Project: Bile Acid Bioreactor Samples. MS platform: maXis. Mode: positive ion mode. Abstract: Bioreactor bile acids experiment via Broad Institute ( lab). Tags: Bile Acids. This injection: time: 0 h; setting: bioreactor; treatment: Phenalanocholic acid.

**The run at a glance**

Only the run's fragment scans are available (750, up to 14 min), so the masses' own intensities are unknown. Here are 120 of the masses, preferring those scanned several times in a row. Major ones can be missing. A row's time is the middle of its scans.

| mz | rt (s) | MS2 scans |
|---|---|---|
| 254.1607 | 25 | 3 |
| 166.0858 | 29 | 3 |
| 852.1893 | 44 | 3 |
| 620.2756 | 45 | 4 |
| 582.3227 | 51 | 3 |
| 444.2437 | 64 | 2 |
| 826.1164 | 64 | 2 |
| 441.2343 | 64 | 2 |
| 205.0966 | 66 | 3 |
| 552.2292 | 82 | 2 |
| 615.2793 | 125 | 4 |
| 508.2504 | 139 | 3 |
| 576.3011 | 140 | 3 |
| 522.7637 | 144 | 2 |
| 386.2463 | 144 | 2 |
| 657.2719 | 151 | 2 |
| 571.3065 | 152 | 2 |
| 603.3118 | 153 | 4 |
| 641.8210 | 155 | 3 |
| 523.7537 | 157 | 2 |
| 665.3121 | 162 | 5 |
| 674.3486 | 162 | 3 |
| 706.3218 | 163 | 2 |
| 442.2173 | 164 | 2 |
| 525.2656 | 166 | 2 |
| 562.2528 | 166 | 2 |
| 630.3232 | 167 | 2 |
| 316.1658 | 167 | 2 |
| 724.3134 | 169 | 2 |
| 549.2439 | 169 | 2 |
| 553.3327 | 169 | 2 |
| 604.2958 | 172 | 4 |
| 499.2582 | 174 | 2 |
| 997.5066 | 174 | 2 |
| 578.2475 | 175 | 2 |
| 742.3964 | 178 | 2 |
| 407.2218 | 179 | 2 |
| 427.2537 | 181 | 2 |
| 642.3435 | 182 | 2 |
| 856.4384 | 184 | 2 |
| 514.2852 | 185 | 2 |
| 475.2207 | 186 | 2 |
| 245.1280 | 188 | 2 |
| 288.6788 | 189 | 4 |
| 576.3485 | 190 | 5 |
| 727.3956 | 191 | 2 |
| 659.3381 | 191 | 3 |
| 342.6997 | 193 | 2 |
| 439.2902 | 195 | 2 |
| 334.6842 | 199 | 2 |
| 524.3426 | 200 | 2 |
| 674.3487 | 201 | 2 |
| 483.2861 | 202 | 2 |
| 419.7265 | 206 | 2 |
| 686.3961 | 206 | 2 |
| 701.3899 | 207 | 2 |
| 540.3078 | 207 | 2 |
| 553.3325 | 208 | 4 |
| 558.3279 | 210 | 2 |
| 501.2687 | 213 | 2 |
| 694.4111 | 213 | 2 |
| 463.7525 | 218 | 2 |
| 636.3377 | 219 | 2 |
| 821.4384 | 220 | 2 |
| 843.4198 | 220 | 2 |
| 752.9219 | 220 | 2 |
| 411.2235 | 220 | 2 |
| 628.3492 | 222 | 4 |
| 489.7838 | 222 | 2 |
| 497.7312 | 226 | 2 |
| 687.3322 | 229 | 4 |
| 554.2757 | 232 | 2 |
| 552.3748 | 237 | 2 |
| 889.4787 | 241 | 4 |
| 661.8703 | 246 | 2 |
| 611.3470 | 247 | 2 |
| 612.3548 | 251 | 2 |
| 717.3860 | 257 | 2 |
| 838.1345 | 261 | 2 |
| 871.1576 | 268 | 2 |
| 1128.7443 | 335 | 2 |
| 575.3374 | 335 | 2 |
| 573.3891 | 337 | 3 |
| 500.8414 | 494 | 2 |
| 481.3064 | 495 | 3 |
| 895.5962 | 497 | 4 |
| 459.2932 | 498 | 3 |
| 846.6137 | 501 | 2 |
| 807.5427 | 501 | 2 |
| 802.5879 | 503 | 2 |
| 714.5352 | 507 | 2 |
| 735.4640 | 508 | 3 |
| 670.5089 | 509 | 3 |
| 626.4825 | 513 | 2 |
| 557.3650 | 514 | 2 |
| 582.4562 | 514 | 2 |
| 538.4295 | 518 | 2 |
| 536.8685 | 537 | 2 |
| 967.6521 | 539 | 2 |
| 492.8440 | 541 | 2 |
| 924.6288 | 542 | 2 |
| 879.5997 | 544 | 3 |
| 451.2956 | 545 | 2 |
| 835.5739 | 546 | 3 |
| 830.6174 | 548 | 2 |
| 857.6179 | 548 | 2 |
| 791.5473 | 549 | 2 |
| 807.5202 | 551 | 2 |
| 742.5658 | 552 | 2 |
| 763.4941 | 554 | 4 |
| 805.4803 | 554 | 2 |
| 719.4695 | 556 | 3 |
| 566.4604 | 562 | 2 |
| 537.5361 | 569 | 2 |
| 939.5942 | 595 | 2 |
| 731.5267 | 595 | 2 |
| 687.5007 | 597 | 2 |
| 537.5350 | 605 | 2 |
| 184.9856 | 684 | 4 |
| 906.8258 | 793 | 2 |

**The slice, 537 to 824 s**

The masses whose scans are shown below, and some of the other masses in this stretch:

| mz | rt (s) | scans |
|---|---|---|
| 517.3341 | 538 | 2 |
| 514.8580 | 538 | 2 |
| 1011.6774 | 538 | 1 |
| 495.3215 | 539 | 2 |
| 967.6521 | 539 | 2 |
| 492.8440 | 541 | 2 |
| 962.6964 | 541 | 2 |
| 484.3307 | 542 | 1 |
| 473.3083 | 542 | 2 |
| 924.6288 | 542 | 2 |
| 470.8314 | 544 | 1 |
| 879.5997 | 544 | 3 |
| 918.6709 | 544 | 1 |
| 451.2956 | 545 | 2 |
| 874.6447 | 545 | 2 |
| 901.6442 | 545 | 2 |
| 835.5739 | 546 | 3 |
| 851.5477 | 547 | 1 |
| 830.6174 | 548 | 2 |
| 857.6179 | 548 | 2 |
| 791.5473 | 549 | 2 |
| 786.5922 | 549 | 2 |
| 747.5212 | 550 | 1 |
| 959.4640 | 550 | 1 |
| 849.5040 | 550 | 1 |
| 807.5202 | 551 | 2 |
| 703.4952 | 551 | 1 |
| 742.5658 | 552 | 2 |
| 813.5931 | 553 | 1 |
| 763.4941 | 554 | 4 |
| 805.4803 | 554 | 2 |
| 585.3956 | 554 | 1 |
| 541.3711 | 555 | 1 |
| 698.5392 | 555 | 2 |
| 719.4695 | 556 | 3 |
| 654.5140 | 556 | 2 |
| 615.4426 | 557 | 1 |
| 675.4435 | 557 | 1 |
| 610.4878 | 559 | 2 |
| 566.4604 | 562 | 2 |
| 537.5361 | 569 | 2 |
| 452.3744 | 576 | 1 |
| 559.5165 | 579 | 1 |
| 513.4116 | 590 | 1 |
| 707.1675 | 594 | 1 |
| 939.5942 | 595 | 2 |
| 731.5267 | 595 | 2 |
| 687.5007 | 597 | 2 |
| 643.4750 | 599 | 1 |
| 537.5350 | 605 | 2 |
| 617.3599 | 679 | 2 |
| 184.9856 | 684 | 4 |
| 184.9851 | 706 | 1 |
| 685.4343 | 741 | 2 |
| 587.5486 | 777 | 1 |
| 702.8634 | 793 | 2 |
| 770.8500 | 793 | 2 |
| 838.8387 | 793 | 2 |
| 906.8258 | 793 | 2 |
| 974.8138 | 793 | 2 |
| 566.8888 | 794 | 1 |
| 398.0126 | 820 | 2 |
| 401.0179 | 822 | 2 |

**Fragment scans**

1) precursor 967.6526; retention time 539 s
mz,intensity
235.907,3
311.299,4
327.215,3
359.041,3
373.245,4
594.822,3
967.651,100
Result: Tentative composition C48H96NaO17+. This ion alone may not settle the call.

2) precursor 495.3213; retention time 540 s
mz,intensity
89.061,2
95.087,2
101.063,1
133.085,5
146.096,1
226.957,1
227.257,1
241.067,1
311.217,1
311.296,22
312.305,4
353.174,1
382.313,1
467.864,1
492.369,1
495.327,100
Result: Fragments with one fitting formula: 95.087 C7H11+, 89.061 C4H9O2+.

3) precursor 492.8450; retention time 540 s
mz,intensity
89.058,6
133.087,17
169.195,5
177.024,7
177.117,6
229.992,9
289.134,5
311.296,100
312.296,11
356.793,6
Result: Fragments with one fitting formula: 169.195 C12H25+, 89.058 C4H9O2+.

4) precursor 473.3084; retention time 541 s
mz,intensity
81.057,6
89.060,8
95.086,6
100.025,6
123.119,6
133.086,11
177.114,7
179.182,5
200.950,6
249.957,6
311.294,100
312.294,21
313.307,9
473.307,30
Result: Fragments with one fitting formula: 95.086 C7H11+, 89.060 C4H9O2+.

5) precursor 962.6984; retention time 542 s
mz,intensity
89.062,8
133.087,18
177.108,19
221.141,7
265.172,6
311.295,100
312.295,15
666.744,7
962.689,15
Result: Likely formula C48H96O17 ([M+NH4]+, ion C48H100NO17+).
Chance of each structure for C48H96O17 [M+NH4]+: CCCCCCCCCCCCCCCCCC(=O)OCCOCCOCCOCCOCCOCCOCCOCCOCCOCCOCCOCCOCCOCCOCCO (in silico) 0.16; not listed 0.84
Peak assignments: m/z 962.689 C48H100NO17+ (precursor); m/z 311.295 C20H39O2+; m/z 133.087 C6H13O3+

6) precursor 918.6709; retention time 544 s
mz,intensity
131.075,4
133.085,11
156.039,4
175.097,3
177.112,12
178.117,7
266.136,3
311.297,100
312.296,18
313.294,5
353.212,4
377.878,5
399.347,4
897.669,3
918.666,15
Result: [M+NH4]+ of C46H92O16; a weak lead is CCCCCCCCCCCCCCCCCC(=O)OCCOCCOCCOCCOCCOCCOCCOCCOCCOCCOCCOCCOCCOCCO or something close to it.
Peak assignments: m/z 918.666 C46H96NO16+ (precursor); m/z 399.347 C24H47O4+; m/z 353.212 C23H29O3+; m/z 311.297 C20H39O2+; m/z 177.112 C8H17O4+; m/z 133.085 C6H13O3+

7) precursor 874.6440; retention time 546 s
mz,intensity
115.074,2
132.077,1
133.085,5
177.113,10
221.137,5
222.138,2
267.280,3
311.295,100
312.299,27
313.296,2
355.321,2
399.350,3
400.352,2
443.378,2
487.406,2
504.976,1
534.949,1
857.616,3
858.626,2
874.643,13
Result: Likely formula C44H88O15 ([M+NH4]+, ion C44H92NO15+). This scan alone may not settle the call.
Chance of each structure for C44H88O15 [M+NH4]+: CCCCCCCCCCCCCCCCCC(=O)OCCOCCOCCOCCOCCOCCOCCOCCOCCOCCOCCOCCOCCO (in silico) 0.16; not listed 0.84
Peak assignments: m/z 874.643 C44H92NO15+ (precursor); m/z 311.295 C20H39O2+; m/z 221.137 C10H21O5+; m/z 177.113 C8H17O4+; m/z 133.085 C6H13O3+

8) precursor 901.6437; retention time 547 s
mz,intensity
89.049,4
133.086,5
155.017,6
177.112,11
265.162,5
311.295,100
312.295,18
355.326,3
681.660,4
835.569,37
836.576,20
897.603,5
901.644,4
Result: Appears at about the same time as scan 6, and the two masses fit one molecule, C46H92O16, as [M+NH4]+ there and [M+H]+ here. The ion is then C46H93O16+.
Peak assignments: m/z 901.644 C46H93O16+ (precursor); m/z 835.569 C44H83O14+; m/z 311.295 C20H39O2+; m/z 265.162 C12H25O6+; m/z 177.112 C8H17O4+; m/z 133.086 C6H13O3+

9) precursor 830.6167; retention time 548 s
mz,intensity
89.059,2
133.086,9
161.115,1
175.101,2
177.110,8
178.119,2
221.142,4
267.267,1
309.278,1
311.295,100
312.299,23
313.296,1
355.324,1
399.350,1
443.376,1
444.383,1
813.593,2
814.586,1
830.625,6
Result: Likely CCCCCCCCCCCCCCCCCC(=O)OCCOCCOCCOCCOCCOCCOCCOCCOCCOCCOCCOCCO or a close isomer (C42H84O14, [M+NH4]+). Class: Fatty Acyls.
Peak assignments: m/z 830.625 C42H88NO14+ (precursor); m/z 311.295 C20H39O2+; m/z 177.110 C8H17O4+; m/z 133.086 C6H13O3+

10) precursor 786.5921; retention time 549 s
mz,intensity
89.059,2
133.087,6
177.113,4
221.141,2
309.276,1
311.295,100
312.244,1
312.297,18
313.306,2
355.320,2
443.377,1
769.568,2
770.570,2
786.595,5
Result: [M+NH4]+ of C40H80O13; a weak lead is CCCCCCCCCCCCCCCCCC(=O)OCCOCCOCCOCCOCCOCCOCCOCCOCCOCCOCCO or something close to it.
Peak assignments: m/z 786.595 C40H84NO13+ (precursor); m/z 311.295 C20H39O2+; m/z 133.087 C6H13O3+

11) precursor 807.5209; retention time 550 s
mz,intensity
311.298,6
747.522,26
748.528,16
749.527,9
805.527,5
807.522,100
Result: Elutes with scan 10, and together they fit one molecule, C40H80O13, as [M+NH4]+ there and [M+K]+ here. That would make the ion C40H80KO13+.

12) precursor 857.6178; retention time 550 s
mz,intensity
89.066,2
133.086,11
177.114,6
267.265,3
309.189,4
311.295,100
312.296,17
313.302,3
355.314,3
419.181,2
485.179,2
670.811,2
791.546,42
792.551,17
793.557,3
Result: Comes out with scan 7, and the two masses fit one molecule, C44H88O15, as [M+NH4]+ there and [M+H]+ here. So this ion is probably C44H89O15+.
Chance of each structure for C44H88O15 [M+H]+: CCCCCCCCCCCCCCCCCC(=O)OCCOCCOCCOCCOCCOCCOCCOCCOCCOCCOCCOCCOCCO (in silico) 0.12; not listed 0.88
Peak assignments: m/z 791.546 C42H79O13+; m/z 311.295 C20H39O2+; m/z 309.189 C14H29O7+; m/z 177.114 C8H17O4+; m/z 133.086 C6H13O3+

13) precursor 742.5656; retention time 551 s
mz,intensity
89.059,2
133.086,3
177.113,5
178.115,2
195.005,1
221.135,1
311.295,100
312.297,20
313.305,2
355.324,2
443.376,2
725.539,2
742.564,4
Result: [M+NH4]+ of C38H76O12; a weak lead is CCCCCCCCCCCCCCCCCC(=O)OCCOCCOCCOCCOCCOCCOCCOCCOCCOCCO or something close to it. Class: Fatty Acyls.
Peak assignments: m/z 742.564 C38H80NO12+ (precursor); m/z 311.295 C20H39O2+; m/z 177.113 C8H17O4+

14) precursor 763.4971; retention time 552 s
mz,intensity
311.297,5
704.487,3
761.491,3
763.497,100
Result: Appears at about the same time as scan 13, and the two masses fit one molecule, C38H76O12, as [M+NH4]+ there and [M+K]+ here. [M+K]+ of C38H76O12; a weak lead is CCCCCCCCCCCCCCCCCC(=O)OCCOCCOCCOCCOCCOCCOCCOCCOCCOCCO or something close to it. Class: Fatty Acyls. This ion alone may not settle the call.
Peak assignments: m/z 311.297 C20H39O2+

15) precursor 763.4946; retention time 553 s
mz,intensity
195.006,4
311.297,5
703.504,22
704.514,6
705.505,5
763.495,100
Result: Appears at about the same time as scan 13, and the two masses fit one molecule, C38H76O12, as [M+NH4]+ there and [M+K]+ here. That would make the ion C38H76KO12+.

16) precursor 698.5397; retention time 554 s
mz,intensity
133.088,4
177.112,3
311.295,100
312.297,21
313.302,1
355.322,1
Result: [M+NH4]+ of C36H72O11; a weak lead is CCCCCCCCCCCCCCCCCC(=O)OCCOCCOCCOCCOCCOCCOCCOCCOCCO or something close to it.
Peak assignments: m/z 311.295 C20H39O2+; m/z 133.088 C6H13O3+

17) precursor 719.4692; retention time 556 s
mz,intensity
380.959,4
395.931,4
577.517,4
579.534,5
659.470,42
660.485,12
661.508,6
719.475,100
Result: Appears at about the same time as scan 16, and the two masses fit one molecule, C36H72O11, as [M+NH4]+ there and [M+K]+ here. The ion is then C36H72KO11+.

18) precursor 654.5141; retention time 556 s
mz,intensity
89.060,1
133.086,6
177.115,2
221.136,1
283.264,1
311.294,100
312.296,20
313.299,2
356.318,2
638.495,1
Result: Likely CCCCCCCCCCCCCCCCCC(=O)OCCOCCOCCOCCOCCOCCOCCOCCO or a close isomer (C34H68O10, [M+NH4]+). Class: Fatty Acyls.
Peak assignments: m/z 311.294 C20H39O2+

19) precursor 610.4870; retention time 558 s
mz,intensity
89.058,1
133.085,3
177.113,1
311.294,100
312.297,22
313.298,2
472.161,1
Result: [M+NH4]+ of C32H64O9; a weak lead is CCCCCCCCCCCCCCCCCC(=O)OCCOCCOCCOCCOCCOCCOCCO or something close to it.
Peak assignments: m/z 311.294 C20H39O2+

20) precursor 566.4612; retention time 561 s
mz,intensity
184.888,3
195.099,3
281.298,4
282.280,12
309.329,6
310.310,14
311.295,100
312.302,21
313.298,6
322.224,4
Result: Likely CCCCCCCCCCCCCCCCCC(=O)OCCOCCOCCOCCOCCOCCO or a close isomer (C30H60O8, [M+NH4]+).
Peak assignments: m/z 311.295 C20H39O2+; m/z 310.310 C20H40NO+; m/z 282.280 C18H36NO+

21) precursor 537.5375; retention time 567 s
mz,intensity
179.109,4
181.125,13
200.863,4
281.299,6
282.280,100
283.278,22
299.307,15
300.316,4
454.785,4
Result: [M+H]+ of C34H68N2O2; a weak lead is N-[2-(hexadecanoylamino)ethyl]hexadecanamide, CCCCCCCCCCCCCCCC(=O)NCCNC(=O)CCCCCCCCCCCCCCC or something close to it. This scan alone may not settle the call.
Peak assignments: m/z 299.307 C18H39N2O+; m/z 282.280 C18H36NO+

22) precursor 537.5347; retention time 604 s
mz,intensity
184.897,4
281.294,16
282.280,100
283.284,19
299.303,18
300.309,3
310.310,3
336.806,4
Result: [M+H]+ of C34H68N2O2; a weak lead is N-[2-(hexadecanoylamino)ethyl]hexadecanamide, CCCCCCCCCCCCCCCC(=O)NCCNC(=O)CCCCCCCCCCCCCCC or something close to it.
Peak assignments: m/z 299.303 C18H39N2O+; m/z 282.280 C18H36NO+; m/z 281.294 C18H37N2+

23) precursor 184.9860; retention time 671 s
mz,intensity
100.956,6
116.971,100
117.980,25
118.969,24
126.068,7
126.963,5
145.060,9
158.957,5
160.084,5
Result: Likely inorganic or metal-containing ion.

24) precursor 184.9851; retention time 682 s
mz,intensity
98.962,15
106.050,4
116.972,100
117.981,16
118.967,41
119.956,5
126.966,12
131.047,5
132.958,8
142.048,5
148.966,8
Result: Likely inorganic or metal-containing ion.

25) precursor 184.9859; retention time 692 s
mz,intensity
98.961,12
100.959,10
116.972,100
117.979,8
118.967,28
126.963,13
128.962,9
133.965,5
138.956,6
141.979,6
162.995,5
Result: Likely inorganic or metal-containing ion.

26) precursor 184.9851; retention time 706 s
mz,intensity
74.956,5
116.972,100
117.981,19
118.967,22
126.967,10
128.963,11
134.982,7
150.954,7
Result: Likely inorganic or metal-containing ion.

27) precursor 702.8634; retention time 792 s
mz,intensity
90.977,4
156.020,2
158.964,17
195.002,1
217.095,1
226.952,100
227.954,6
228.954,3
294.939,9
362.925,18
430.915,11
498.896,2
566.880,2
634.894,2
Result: Likely salt cluster ion. This scan alone may not settle the call.

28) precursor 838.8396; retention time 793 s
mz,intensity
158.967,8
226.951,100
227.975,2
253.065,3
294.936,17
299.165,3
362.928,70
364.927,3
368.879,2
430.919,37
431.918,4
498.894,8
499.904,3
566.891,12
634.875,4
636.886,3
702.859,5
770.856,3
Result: Likely salt cluster ion.

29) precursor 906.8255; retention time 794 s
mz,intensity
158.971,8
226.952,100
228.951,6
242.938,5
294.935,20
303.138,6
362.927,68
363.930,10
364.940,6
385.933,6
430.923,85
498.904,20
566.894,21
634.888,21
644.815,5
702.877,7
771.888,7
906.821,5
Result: Likely salt cluster ion. This scan alone may not settle the call.

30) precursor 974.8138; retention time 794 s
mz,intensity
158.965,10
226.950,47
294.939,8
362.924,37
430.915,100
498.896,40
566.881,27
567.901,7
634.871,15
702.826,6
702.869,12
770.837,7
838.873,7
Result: Likely salt cluster ion.

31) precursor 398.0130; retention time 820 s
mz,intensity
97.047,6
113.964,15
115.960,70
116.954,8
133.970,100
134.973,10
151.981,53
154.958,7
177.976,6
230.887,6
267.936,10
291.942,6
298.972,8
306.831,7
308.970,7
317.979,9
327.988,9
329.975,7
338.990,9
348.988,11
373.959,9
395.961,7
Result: Likely inorganic or metal-containing ion.

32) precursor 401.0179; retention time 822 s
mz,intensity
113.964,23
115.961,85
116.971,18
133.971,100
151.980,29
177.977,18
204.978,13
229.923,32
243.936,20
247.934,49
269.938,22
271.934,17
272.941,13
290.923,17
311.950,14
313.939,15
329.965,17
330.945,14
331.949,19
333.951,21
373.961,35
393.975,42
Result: Likely inorganic or metal-containing ion. This scan alone may not settle the call.

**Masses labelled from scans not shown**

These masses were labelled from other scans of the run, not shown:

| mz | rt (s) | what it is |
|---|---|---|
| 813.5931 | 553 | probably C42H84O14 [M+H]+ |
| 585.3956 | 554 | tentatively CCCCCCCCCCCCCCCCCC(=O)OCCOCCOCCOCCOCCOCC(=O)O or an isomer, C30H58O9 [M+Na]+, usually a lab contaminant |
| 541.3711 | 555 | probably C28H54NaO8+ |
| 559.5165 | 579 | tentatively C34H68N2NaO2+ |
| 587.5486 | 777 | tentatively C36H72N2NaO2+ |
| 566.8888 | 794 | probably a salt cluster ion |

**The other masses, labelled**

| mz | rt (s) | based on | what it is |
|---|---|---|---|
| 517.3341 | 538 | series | likely a PEG-type polymer or detergent, one of a series with steps of C2H4O |
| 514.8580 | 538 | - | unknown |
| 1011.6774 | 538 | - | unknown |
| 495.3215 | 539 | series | likely a PEG-type polymer or detergent, one of a series with steps of C2H4O |
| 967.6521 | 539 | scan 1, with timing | probably [M+Na]+ of the molecule that gives 962.6964 (C48H96O17), in a PEG-type series, so probably a contaminant |
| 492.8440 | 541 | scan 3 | unknown |
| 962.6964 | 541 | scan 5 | probably C48H96O17 [M+NH4]+, in a PEG-type series, so probably a contaminant |
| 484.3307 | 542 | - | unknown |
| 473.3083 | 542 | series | likely a PEG-type polymer or detergent, one of a series with steps of C2H4O |
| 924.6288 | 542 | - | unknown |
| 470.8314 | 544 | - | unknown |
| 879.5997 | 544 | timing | probably [M+Na]+ of the molecule that gives 874.6447 (C44H88O15), in a PEG-type series, so probably a contaminant |
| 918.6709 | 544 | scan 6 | tentatively CCCCCCCCCCCCCCCCCC(=O)OCCOCCOCCOCCOCCOCCOCCOCCOCCOCCOCCOCCOCCOCCO or an isomer, C46H92O16 [M+NH4]+, usually a lab contaminant |
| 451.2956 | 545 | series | likely a PEG-type polymer or detergent, one of a series with steps of C2H4O |
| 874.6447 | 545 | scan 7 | probably C44H88O15 [M+NH4]+, in a PEG-type series, so probably a contaminant |
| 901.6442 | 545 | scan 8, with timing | probably [M+H]+ of the molecule that gives 918.6709 (C46H92O16), usually a lab contaminant |
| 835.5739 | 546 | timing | probably [M+Na]+ of the molecule that gives 830.6174 (C42H84O14), usually a lab contaminant |
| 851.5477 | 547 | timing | probably [M+K]+ of the molecule that gives 830.6174 (C42H84O14), usually a lab contaminant |
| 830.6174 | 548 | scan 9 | likely CCCCCCCCCCCCCCCCCC(=O)OCCOCCOCCOCCOCCOCCOCCOCCOCCOCCOCCOCCO or an isomer, C42H84O14 [M+NH4]+, usually a lab contaminant |
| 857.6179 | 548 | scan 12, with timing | probably [M+H]+ of the molecule that gives 874.6447 (C44H88O15), in a PEG-type series, so probably a contaminant |
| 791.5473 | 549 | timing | probably [M+Na]+ of the molecule that gives 786.5922 (C40H80O13), usually a lab contaminant |
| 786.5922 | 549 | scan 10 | tentatively CCCCCCCCCCCCCCCCCC(=O)OCCOCCOCCOCCOCCOCCOCCOCCOCCOCCOCCO or an isomer, C40H80O13 [M+NH4]+, usually a lab contaminant |
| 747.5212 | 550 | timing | probably [M+Na]+ of the molecule that gives 742.5658 (C38H76O12), usually a lab contaminant |
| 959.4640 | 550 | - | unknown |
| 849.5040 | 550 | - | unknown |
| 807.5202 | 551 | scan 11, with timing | probably [M+K]+ of the molecule that gives 786.5922 (C40H80O13), usually a lab contaminant |
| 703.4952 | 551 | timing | probably [M+Na]+ of the molecule that gives 698.5392 (C36H72O11), usually a lab contaminant |
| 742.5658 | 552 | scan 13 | tentatively CCCCCCCCCCCCCCCCCC(=O)OCCOCCOCCOCCOCCOCCOCCOCCOCCOCCO or an isomer, C38H76O12 [M+NH4]+, usually a lab contaminant |
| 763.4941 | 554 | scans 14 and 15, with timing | probably [M+K]+ of the molecule that gives 742.5658 (C38H76O12), usually a lab contaminant |
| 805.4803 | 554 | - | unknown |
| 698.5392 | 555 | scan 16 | tentatively CCCCCCCCCCCCCCCCCC(=O)OCCOCCOCCOCCOCCOCCOCCOCCOCCO or an isomer, C36H72O11 [M+NH4]+, usually a lab contaminant |
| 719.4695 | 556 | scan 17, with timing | probably [M+K]+ of the molecule that gives 698.5392 (C36H72O11), usually a lab contaminant |
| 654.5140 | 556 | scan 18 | likely CCCCCCCCCCCCCCCCCC(=O)OCCOCCOCCOCCOCCOCCOCCOCCO or an isomer, C34H68O10 [M+NH4]+, usually a lab contaminant |
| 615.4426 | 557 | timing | probably [M+Na]+ of the molecule that gives 610.4878 (tentatively CCCCCCCCCCCCCCCCCC(=O)OCCOCCOCCOCCOCCOCCOCCO or an isomer), usually a lab contaminant |
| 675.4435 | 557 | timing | probably [M+K]+ of the molecule that gives 654.5140 (C34H68O10), usually a lab contaminant |
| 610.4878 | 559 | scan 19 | tentatively CCCCCCCCCCCCCCCCCC(=O)OCCOCCOCCOCCOCCOCCOCCO or an isomer, C32H64O9 [M+NH4]+, usually a lab contaminant |
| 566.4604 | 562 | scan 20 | likely CCCCCCCCCCCCCCCCCC(=O)OCCOCCOCCOCCOCCOCCO or an isomer, C30H60O8 [M+NH4]+, usually a lab contaminant |
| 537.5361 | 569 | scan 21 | tentatively N-[2-(hexadecanoylamino)ethyl]hexadecanamide or an isomer, C34H68N2O2 [M+H]+, usually a lab contaminant |
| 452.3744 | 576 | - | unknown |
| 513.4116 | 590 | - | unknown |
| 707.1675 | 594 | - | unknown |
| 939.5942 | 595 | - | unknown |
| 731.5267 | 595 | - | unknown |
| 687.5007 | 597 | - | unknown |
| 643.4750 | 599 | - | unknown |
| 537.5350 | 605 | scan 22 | tentatively N-[2-(hexadecanoylamino)ethyl]hexadecanamide or an isomer, C34H68N2O2 [M+H]+, usually a lab contaminant |
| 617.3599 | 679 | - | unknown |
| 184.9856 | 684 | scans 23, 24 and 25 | probably an inorganic or metal-containing ion |
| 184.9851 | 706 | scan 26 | probably an inorganic or metal-containing ion |
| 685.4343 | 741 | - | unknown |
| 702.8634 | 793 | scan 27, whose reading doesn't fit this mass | unknown |
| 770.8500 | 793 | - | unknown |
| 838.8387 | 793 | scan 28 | probably a salt cluster ion |
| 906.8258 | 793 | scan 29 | probably a salt cluster ion |
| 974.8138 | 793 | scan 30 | probably a salt cluster ion |
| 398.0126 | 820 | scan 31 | probably an inorganic or metal-containing ion |
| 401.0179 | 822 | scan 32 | probably an inorganic or metal-containing ion |

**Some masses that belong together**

- At 541 s, 2 masses probably come from one molecule, C48H96O17, in a PEG-type series, so probably a contaminant: 962.6964 [M+NH4]+ and 967.6521 [M+Na]+.
- At 544 s, 2 masses probably come from one molecule, tentatively CCCCCCCCCCCCCCCCCC(=O)OCCOCCOCCOCCOCCOCCOCCOCCOCCOCCOCCOCCOCCOCCO or an isomer (C46H92O16), usually a lab contaminant: 918.6709 [M+NH4]+ and 901.6442 [M+H]+.
- At 545 s, 3 masses probably come from one molecule, C44H88O15, in a PEG-type series, so probably a contaminant: 874.6447 [M+NH4]+, 857.6179 [M+H]+ and 879.5997 [M+Na]+.
- At 548 s, 3 masses probably come from one molecule, likely CCCCCCCCCCCCCCCCCC(=O)OCCOCCOCCOCCOCCOCCOCCOCCOCCOCCOCCOCCO or an isomer (C42H84O14), usually a lab contaminant: 830.6174 [M+NH4]+, 835.5739 [M+Na]+ and 851.5477 [M+K]+.
- At 549 s, 3 masses probably come from one molecule, tentatively CCCCCCCCCCCCCCCCCC(=O)OCCOCCOCCOCCOCCOCCOCCOCCOCCOCCOCCO or an isomer (C40H80O13), usually a lab contaminant: 786.5922 [M+NH4]+, 791.5473 [M+Na]+ and 807.5202 [M+K]+.
- At 552 s, 3 masses probably come from one molecule, tentatively CCCCCCCCCCCCCCCCCC(=O)OCCOCCOCCOCCOCCOCCOCCOCCOCCOCCO or an isomer (C38H76O12), usually a lab contaminant: 742.5658 [M+NH4]+, 747.5212 [M+Na]+ and 763.4941 [M+K]+.
- At 555 s, 3 masses probably come from one molecule, tentatively CCCCCCCCCCCCCCCCCC(=O)OCCOCCOCCOCCOCCOCCOCCOCCOCCO or an isomer (C36H72O11), usually a lab contaminant: 698.5392 [M+NH4]+, 703.4952 [M+Na]+ and 719.4695 [M+K]+.
- At 556 s, 2 masses probably come from one molecule, likely CCCCCCCCCCCCCCCCCC(=O)OCCOCCOCCOCCOCCOCCOCCOCCO or an isomer (C34H68O10), usually a lab contaminant: 654.5140 [M+NH4]+ and 675.4435 [M+K]+.
- At 559 s, 2 masses probably come from one molecule, tentatively CCCCCCCCCCCCCCCCCC(=O)OCCOCCOCCOCCOCCOCCOCCO or an isomer (C32H64O9), usually a lab contaminant: 610.4878 [M+NH4]+ and 615.4426 [M+Na]+.